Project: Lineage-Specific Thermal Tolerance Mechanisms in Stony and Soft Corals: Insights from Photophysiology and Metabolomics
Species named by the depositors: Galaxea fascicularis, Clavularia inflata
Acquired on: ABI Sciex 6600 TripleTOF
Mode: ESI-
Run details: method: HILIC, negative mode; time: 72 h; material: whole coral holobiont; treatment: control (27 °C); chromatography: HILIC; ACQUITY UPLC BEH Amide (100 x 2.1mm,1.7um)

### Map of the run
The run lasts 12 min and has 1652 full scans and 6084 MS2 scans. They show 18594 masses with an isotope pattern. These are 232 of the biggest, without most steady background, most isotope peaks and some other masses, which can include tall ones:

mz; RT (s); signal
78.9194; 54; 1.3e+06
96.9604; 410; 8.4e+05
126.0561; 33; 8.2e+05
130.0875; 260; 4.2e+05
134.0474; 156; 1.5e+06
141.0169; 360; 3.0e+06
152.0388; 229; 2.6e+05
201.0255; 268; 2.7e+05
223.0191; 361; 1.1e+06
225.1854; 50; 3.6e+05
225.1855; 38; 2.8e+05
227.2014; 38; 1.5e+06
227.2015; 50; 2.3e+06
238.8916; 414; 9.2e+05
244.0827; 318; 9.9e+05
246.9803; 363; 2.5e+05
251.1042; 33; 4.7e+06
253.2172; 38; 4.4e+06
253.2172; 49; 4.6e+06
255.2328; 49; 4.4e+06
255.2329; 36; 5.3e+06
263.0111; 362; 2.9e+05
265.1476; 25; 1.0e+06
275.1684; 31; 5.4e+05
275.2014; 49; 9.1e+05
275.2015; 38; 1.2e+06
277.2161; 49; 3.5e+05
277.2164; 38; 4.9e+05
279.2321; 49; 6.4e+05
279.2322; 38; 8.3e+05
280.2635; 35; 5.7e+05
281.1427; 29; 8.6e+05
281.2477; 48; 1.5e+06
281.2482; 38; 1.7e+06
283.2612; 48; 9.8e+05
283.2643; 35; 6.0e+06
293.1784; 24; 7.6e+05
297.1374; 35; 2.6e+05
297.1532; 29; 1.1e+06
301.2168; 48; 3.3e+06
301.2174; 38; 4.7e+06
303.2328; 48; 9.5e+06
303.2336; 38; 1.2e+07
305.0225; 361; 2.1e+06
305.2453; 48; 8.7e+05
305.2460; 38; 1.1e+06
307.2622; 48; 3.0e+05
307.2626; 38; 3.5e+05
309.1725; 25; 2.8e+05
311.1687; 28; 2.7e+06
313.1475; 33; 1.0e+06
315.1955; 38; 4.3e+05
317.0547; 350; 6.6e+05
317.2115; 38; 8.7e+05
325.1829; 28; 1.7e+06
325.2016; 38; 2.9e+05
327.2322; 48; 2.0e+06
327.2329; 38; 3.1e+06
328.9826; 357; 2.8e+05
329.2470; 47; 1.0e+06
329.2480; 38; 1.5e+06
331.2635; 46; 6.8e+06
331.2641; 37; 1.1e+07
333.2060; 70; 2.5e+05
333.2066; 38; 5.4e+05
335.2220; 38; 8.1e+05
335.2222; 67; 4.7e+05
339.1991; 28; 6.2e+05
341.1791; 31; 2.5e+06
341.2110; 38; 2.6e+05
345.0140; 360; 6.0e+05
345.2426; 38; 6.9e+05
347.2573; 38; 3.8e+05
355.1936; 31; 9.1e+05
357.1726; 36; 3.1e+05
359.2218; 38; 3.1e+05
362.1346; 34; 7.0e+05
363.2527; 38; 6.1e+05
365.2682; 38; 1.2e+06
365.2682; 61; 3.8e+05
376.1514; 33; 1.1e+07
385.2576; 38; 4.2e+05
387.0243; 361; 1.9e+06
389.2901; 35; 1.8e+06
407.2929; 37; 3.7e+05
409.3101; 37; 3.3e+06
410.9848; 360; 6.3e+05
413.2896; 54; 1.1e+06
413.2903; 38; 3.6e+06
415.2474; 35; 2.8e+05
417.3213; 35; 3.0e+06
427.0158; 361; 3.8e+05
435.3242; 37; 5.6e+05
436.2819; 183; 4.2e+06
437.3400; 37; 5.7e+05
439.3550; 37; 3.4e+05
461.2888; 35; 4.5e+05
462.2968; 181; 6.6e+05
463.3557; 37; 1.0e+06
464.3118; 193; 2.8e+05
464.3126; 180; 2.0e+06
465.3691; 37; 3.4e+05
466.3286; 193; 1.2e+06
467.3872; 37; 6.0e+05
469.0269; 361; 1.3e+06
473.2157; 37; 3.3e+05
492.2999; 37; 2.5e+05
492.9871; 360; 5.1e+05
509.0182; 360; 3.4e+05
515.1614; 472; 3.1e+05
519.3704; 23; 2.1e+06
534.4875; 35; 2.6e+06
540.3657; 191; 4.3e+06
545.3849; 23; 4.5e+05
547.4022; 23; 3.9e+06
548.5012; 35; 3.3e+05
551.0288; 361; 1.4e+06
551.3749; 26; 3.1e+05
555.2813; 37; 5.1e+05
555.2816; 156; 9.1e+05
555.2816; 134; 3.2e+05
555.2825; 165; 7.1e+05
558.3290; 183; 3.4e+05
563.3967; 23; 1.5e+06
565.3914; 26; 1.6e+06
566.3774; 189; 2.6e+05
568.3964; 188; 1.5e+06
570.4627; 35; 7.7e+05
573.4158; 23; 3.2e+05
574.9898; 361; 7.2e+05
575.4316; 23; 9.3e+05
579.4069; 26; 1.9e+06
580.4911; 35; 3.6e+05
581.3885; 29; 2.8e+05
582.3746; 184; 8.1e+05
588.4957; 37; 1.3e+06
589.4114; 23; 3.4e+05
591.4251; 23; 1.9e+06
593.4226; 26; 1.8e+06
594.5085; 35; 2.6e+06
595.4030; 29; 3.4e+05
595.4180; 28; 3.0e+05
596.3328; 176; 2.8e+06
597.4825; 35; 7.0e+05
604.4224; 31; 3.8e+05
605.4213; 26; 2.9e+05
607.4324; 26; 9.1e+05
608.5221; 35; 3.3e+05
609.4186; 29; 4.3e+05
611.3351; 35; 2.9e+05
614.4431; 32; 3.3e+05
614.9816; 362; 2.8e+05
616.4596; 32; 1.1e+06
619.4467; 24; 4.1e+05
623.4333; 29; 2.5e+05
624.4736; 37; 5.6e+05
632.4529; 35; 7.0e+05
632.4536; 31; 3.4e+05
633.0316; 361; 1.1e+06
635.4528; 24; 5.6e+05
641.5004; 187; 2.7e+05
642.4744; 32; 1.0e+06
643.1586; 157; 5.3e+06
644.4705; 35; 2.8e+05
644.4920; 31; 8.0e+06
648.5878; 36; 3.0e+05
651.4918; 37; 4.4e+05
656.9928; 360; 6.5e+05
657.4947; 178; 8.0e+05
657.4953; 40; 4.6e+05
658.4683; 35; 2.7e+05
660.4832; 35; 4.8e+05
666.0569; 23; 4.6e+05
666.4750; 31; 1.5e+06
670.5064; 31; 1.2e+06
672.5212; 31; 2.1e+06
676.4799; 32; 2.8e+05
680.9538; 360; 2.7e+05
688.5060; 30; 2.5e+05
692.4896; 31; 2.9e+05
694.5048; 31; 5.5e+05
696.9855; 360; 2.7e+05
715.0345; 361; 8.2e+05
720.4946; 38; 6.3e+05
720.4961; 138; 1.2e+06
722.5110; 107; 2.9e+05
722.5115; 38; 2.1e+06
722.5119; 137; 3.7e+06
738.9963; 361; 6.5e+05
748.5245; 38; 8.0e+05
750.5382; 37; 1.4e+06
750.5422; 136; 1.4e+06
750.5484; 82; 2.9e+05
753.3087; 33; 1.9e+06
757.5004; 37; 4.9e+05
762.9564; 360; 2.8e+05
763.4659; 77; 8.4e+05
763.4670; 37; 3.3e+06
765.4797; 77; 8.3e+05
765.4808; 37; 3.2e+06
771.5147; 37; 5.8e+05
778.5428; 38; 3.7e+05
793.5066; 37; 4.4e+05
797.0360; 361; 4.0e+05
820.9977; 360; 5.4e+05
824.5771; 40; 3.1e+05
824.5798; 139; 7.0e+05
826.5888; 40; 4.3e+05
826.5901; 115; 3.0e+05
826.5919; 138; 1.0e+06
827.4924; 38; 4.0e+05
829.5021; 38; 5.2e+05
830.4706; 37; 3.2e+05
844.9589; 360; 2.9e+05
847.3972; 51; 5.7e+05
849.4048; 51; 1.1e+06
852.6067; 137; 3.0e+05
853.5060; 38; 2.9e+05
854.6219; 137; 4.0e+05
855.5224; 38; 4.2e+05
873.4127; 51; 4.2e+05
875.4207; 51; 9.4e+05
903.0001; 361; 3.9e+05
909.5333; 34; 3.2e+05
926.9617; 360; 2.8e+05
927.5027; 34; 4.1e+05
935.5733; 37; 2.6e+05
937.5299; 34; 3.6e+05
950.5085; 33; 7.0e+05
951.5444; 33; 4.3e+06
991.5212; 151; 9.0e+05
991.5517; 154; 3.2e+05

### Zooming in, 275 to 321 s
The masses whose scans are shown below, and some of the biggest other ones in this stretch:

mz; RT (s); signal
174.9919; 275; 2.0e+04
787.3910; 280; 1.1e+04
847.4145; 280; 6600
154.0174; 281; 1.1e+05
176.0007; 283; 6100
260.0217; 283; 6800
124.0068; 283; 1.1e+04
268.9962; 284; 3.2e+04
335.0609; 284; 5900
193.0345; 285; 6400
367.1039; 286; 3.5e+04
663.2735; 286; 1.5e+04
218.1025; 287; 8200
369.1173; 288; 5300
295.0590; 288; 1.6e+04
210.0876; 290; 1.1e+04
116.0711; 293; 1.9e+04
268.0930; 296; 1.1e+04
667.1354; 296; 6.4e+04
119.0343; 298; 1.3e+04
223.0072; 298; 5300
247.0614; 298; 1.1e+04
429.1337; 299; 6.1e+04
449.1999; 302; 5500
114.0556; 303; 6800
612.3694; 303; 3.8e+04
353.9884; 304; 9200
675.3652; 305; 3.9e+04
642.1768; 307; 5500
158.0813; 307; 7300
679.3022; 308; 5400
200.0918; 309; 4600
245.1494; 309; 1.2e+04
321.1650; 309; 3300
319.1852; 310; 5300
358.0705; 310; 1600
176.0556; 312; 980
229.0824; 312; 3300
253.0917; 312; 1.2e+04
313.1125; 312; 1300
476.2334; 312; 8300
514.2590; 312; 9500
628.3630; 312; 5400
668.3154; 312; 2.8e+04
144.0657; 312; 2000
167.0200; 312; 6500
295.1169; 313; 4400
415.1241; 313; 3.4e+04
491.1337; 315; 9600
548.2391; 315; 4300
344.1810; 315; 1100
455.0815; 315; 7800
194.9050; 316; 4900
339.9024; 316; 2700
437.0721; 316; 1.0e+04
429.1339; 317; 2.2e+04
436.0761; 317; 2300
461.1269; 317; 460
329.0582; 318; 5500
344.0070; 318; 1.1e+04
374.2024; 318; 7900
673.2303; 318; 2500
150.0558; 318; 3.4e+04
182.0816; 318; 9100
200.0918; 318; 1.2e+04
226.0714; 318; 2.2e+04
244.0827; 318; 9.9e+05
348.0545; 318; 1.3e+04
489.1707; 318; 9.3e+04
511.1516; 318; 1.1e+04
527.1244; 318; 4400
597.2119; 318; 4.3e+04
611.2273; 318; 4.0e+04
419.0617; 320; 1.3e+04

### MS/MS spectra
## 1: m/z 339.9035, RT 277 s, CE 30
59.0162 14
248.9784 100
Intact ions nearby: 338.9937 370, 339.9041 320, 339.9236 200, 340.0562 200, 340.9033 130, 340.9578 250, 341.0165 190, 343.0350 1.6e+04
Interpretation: Reads as inorganic or metal-containing ion. This scan alone may not settle the call. The spectrum may be mixed.

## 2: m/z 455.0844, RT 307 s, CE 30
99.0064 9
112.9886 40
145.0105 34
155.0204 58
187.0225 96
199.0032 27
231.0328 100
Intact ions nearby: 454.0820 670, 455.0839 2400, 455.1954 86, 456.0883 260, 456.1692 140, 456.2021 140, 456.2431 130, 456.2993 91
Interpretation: Tentative formulas, best first: C16H23O13S-, score 0.35. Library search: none.

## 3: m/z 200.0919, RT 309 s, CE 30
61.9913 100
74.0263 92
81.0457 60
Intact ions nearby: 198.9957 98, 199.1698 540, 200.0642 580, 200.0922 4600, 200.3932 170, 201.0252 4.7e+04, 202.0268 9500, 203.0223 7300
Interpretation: Best ion formula, uncertain: C9H14NO4-. This scan alone may not settle the call. Much of the strong signal is not assigned to this ion.

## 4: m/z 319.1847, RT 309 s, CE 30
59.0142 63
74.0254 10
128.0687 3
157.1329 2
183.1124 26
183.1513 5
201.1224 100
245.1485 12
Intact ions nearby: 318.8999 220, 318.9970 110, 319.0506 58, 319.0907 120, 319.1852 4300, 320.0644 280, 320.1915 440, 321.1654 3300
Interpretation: Low-mass fragments fit 74.0254 C2H4NO2-, 59.0142 C2H3O2-. No formula scored well. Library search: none.

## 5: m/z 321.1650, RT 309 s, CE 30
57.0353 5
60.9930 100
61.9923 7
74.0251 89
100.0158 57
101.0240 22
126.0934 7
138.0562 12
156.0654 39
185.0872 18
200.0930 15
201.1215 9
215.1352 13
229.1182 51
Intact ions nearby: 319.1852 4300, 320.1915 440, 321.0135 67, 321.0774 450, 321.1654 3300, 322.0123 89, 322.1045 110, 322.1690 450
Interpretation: Low-mass fragments fit 126.0934 C7H12NO-, 101.0240 C4H5O3-, 74.0251 C2H4NO2-. Possible markers: 74.0251 (glycinate). No formula scored well. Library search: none.

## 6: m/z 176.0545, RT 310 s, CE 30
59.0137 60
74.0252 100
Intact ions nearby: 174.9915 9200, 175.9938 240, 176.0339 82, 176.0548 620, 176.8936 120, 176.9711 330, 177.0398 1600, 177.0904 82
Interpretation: Likely formula C6H11NO5 ([M-H]-, ion C6H10NO5-). This scan alone may not settle the call.
Assigned peaks:
74.0252 C2H4NO2-
59.0137 C2H3O2-
Structure candidates for C6H11NO5 [M-H]-, most likely first:
N-(2-hydroxyethyl)iminodiacetic acid, O=C(O)CN(CCO)CC(=O)O (0.14)
3-hydroxy-2-[(2-hydroxyacetyl)amino]butanoic acid, CC(O)C(NC(=O)CO)C(=O)O (in silico) (0.06)
something else (0.80)

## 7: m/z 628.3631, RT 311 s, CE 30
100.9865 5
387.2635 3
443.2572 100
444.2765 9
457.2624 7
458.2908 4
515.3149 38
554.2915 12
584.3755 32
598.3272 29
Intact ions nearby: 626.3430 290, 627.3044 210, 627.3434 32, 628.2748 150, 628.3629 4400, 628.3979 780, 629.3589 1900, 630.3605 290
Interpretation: Losses from the precursor: CO2 to 584.3755. Tentative formulas, best first: C39H50NO6-, score 0.55. If right, neutral C39H51NO6, [M-H]-. If C39H50NO6-: assigned ions: 584.3755 C38H50NO4-, 554.2915 C35H40NO5-, 515.3149 C34H43O4-, 444.2765 C26H38NO5-, 443.2572 C30H35O3-. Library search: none.

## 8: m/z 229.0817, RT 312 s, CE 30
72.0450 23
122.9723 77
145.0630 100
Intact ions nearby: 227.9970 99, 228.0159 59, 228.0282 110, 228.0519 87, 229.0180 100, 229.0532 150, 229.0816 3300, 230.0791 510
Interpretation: Ion formula C9H13N2O5-; adduct and structure open. This scan alone may not settle the call.

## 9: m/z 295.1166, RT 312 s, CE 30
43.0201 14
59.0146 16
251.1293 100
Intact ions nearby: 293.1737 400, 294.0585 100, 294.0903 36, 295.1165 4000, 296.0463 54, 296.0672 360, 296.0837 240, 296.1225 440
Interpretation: Best ion formula, uncertain: C15H19O6-. This scan alone may not settle the call.
Assigned peaks:
251.1293 C14H19O4- (CO2 lost)
59.0146 C2H3O2-
43.0201 C2H3O-
Structure candidates for C15H20O6 [M-H]-, most likely first:
3-methyl-5-oxo-5-(3,4,5-trimethoxyphenyl)pentanoic acid, COc1cc(C(=O)CC(C)CC(=O)O)cc(OC)c1OC (0.13)
3,5-bis(carboxymethyl)adamantane-1-carboxylic acid, O=C(O)CC12CC3CC(CC(=O)O)(C1)CC(C(=O)O)(C3)C2 (0.03)
something else (0.84)

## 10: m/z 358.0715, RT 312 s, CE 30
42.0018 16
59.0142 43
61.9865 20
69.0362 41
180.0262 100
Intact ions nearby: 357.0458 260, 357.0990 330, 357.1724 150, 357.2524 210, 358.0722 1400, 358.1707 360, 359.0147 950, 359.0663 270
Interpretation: Best ion formula, uncertain: C12H15F3NO8-. This ion alone may not settle the call.
Assigned peaks:
59.0142 C2H3O2-

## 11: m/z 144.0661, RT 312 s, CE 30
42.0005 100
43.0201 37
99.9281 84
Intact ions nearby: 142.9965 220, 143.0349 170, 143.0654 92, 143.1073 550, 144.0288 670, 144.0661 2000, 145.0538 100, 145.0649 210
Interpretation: Likely formula C6H11NO3 ([M-H]-, ion C6H10NO3-). Much of the strong signal is not assigned to this ion.

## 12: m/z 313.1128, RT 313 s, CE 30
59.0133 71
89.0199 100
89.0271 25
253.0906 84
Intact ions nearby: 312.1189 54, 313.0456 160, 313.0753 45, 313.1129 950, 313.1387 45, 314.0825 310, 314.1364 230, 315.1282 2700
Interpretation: Best ion formula, uncertain: C11H21O10-. This ion alone may not settle the call.

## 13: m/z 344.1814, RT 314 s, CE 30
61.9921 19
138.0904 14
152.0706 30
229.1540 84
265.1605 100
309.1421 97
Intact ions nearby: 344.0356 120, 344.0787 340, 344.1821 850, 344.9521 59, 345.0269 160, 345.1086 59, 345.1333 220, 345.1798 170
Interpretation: Ion formula C15H26N3O6-; adduct and structure open. This scan alone may not settle the call.

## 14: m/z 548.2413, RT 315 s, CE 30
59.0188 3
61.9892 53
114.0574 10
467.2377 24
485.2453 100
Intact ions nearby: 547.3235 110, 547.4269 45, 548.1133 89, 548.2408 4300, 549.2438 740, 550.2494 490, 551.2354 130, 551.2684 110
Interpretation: Tentative formulas, best first: C35H34NO5-, score 0.21. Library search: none.

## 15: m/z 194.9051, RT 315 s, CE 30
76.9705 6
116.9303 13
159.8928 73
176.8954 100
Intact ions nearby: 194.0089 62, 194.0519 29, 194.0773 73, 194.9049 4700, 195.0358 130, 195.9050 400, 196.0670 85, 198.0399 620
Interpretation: Reads as inorganic or metal-containing ion.

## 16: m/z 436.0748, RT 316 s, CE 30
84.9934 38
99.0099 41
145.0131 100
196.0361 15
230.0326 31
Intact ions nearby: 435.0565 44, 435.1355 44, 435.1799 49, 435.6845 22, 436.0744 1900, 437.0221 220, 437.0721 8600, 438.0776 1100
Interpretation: Tentative formulas, best first: C14H19N3O11P-, score 0.10. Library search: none.

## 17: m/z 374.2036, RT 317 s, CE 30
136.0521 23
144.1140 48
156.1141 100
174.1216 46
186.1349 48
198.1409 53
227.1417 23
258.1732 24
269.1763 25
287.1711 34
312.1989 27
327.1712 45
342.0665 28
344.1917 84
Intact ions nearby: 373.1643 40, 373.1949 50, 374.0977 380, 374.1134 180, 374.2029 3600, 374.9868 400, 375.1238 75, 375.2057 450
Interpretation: No formula scored well. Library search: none.

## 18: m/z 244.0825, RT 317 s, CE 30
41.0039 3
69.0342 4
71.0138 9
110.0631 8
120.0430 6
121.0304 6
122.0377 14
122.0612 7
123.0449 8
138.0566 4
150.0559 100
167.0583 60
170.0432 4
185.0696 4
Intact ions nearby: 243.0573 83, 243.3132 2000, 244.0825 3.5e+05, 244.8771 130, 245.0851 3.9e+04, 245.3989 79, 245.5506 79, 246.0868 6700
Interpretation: Likely formula C10H15NO6 ([M-H]-, ion C10H14NO6-).
Assigned peaks:
167.0583 C8H9NO3-•
150.0559 C8H8NO2- (C2H6O4 lost)
123.0449 C7H7O2-
122.0612 C7H8NO-
122.0377 C7H6O2-•
121.0304 C7H5O2-
71.0138 C3H3O2-
69.0342 C4H5O-
Structure candidates for C10H15NO6 [M-H]-, most likely first:
COC1CC2C(=O)NC(CO)(C(=O)O)C2(C)O1 (0.07)
Mycosporine glycine, COC1=C(NCC(=O)O)CC(O)(CO)CC1=O (0.06)
something else (0.87)

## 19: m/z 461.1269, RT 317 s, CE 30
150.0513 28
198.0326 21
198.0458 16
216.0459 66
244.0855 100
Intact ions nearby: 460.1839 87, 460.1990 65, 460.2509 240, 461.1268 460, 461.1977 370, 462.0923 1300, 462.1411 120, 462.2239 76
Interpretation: Tentative formulas, best first: C24H21N4O4S-, score 0.12. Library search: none.

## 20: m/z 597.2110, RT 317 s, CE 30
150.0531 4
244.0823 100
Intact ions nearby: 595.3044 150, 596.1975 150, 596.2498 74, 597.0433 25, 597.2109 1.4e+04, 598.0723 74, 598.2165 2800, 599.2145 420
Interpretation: Tentative formulas, best first: C23H37N2O16-, score 0.28. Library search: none.

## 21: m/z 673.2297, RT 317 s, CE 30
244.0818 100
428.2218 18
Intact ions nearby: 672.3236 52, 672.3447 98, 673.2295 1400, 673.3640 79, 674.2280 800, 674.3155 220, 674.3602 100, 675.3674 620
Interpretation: Best ion formula, uncertain: C25H41N2O19-. This scan alone may not settle the call.
Assigned peaks:
244.0818 C10H14NO6-

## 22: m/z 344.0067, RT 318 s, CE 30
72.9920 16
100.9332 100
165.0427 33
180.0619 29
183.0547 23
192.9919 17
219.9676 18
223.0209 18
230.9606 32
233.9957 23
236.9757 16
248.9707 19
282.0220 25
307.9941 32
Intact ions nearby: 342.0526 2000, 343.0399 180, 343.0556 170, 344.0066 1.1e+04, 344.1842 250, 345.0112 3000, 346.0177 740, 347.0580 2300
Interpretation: Low-mass fragments fit 72.9920 C2HO3-. No formula scored well. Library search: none.

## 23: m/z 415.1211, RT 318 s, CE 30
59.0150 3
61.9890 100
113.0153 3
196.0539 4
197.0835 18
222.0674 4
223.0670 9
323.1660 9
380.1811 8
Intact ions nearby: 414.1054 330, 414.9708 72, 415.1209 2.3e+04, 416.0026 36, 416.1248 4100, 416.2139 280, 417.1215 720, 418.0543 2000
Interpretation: Tentative formulas, best first: C20H20FN4O3S-, score 0.83. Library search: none.

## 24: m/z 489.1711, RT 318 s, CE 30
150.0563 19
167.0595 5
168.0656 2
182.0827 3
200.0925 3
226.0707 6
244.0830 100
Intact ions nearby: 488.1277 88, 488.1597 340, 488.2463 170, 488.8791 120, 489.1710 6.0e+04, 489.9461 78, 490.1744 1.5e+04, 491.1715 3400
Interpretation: Elutes with scan 18, and together they fit one molecule, C10H15NO6, as [M-H]- there and [2M-H]- here. Without that clue: The ion at 244.0830 would be the monomer if this is a proton-bound dimer. Tentative formulas, best first: C20H29N2O12-, score 0.48. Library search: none.

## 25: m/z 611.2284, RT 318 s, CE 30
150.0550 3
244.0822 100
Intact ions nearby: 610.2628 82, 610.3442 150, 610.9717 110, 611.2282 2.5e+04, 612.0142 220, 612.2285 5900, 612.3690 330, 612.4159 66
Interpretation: Tentative formulas, best first: C24H39N2O16-, score 0.43. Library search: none.

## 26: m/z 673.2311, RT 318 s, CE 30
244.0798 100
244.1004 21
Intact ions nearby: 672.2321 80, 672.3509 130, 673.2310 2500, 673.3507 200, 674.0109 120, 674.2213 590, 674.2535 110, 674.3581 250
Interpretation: Best ion formula, uncertain: C25H41N2O19-. This scan alone may not settle the call.
Assigned peaks:
244.1004 C17H12N2-•

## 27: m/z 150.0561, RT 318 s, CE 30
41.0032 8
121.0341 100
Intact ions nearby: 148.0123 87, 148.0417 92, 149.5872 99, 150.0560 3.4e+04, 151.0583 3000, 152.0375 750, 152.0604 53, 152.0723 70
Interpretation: Comes out with scan 18, whose fragments include this mass, so it may be a piece formed before the scan. From this scan alone: Ion formula C8H8NO2-; adduct and structure open. This scan alone may not settle the call. Much of the strong signal is not assigned to this ion.

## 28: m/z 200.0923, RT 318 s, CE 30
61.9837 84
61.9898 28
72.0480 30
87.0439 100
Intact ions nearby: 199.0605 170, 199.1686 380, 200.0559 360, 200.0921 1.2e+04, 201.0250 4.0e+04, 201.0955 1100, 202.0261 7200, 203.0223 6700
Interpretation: Best ion formula, uncertain: C9H14NO4-. This scan alone may not settle the call.

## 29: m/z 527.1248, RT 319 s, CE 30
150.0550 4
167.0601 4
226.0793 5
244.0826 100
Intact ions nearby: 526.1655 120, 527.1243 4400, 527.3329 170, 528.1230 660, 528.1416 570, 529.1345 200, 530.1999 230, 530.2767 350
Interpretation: Tentative formulas, best first: C18H28N2O14P-, score 0.14. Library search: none.

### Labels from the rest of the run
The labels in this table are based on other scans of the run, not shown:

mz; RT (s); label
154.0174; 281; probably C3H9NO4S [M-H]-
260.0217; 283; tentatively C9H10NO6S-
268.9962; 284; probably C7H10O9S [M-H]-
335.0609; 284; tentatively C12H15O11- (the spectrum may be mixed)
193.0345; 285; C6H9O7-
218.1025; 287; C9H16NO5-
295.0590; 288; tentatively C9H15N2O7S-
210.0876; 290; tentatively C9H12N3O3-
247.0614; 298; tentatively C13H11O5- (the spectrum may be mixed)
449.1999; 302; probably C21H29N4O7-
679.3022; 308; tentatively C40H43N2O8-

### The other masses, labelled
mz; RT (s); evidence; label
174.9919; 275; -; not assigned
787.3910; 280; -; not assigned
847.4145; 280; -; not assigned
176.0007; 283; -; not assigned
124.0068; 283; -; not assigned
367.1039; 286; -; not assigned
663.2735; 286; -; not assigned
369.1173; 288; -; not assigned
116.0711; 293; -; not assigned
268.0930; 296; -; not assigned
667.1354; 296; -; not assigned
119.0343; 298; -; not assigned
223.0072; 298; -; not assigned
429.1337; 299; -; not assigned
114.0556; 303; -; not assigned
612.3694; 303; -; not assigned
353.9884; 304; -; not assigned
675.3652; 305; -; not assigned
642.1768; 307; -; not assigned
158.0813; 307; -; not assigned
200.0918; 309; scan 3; tentatively C9H14NO4- (the spectrum may be mixed)
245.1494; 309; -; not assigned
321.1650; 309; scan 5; not assigned
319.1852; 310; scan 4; not assigned
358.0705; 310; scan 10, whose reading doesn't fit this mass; not assigned
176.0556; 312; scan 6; probably C6H11NO5 [M-H]-
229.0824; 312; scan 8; probably C9H13N2O5-
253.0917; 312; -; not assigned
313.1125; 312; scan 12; tentatively C11H21O10-
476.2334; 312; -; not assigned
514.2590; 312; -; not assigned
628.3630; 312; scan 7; not assigned
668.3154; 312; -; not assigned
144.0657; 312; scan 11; probably C6H11NO3 [M-H]- (the spectrum may be mixed)
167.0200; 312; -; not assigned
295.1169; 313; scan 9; tentatively C15H19O6-
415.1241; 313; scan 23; not assigned
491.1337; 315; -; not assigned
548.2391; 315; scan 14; not assigned
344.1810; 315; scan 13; probably C15H26N3O6-
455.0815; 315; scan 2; not assigned
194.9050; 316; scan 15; probably an inorganic or metal-containing ion
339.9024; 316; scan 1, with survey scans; probably an isotope peak of 337.9038
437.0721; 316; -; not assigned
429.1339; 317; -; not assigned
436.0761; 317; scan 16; not assigned
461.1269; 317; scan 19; not assigned
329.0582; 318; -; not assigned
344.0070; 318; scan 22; not assigned
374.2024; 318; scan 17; not assigned
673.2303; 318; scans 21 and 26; tentatively C25H41N2O19-
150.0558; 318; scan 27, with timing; C8H8NO2-, probably an in-source fragment of the molecule that gives 244.0827 (C10H15NO6)
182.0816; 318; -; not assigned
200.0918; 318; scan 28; tentatively C9H14NO4-
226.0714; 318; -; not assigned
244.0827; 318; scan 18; probably C10H15NO6 [M-H]-
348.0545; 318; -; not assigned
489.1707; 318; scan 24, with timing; probably [2M-H]- of the molecule that gives 244.0827 (C10H15NO6)
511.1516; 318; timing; probably [2M+Na-2H]- of the molecule that gives 244.0827 (C10H15NO6)
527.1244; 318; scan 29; not assigned
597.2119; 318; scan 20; not assigned
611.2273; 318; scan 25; not assigned
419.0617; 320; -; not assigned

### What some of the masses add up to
- At 318 s, 4 masses probably come from one molecule, C10H15NO6: 244.0827 [M-H]-, 489.1707 [2M-H]-, 511.1516 [2M+Na-2H]- and 150.0558 fragment.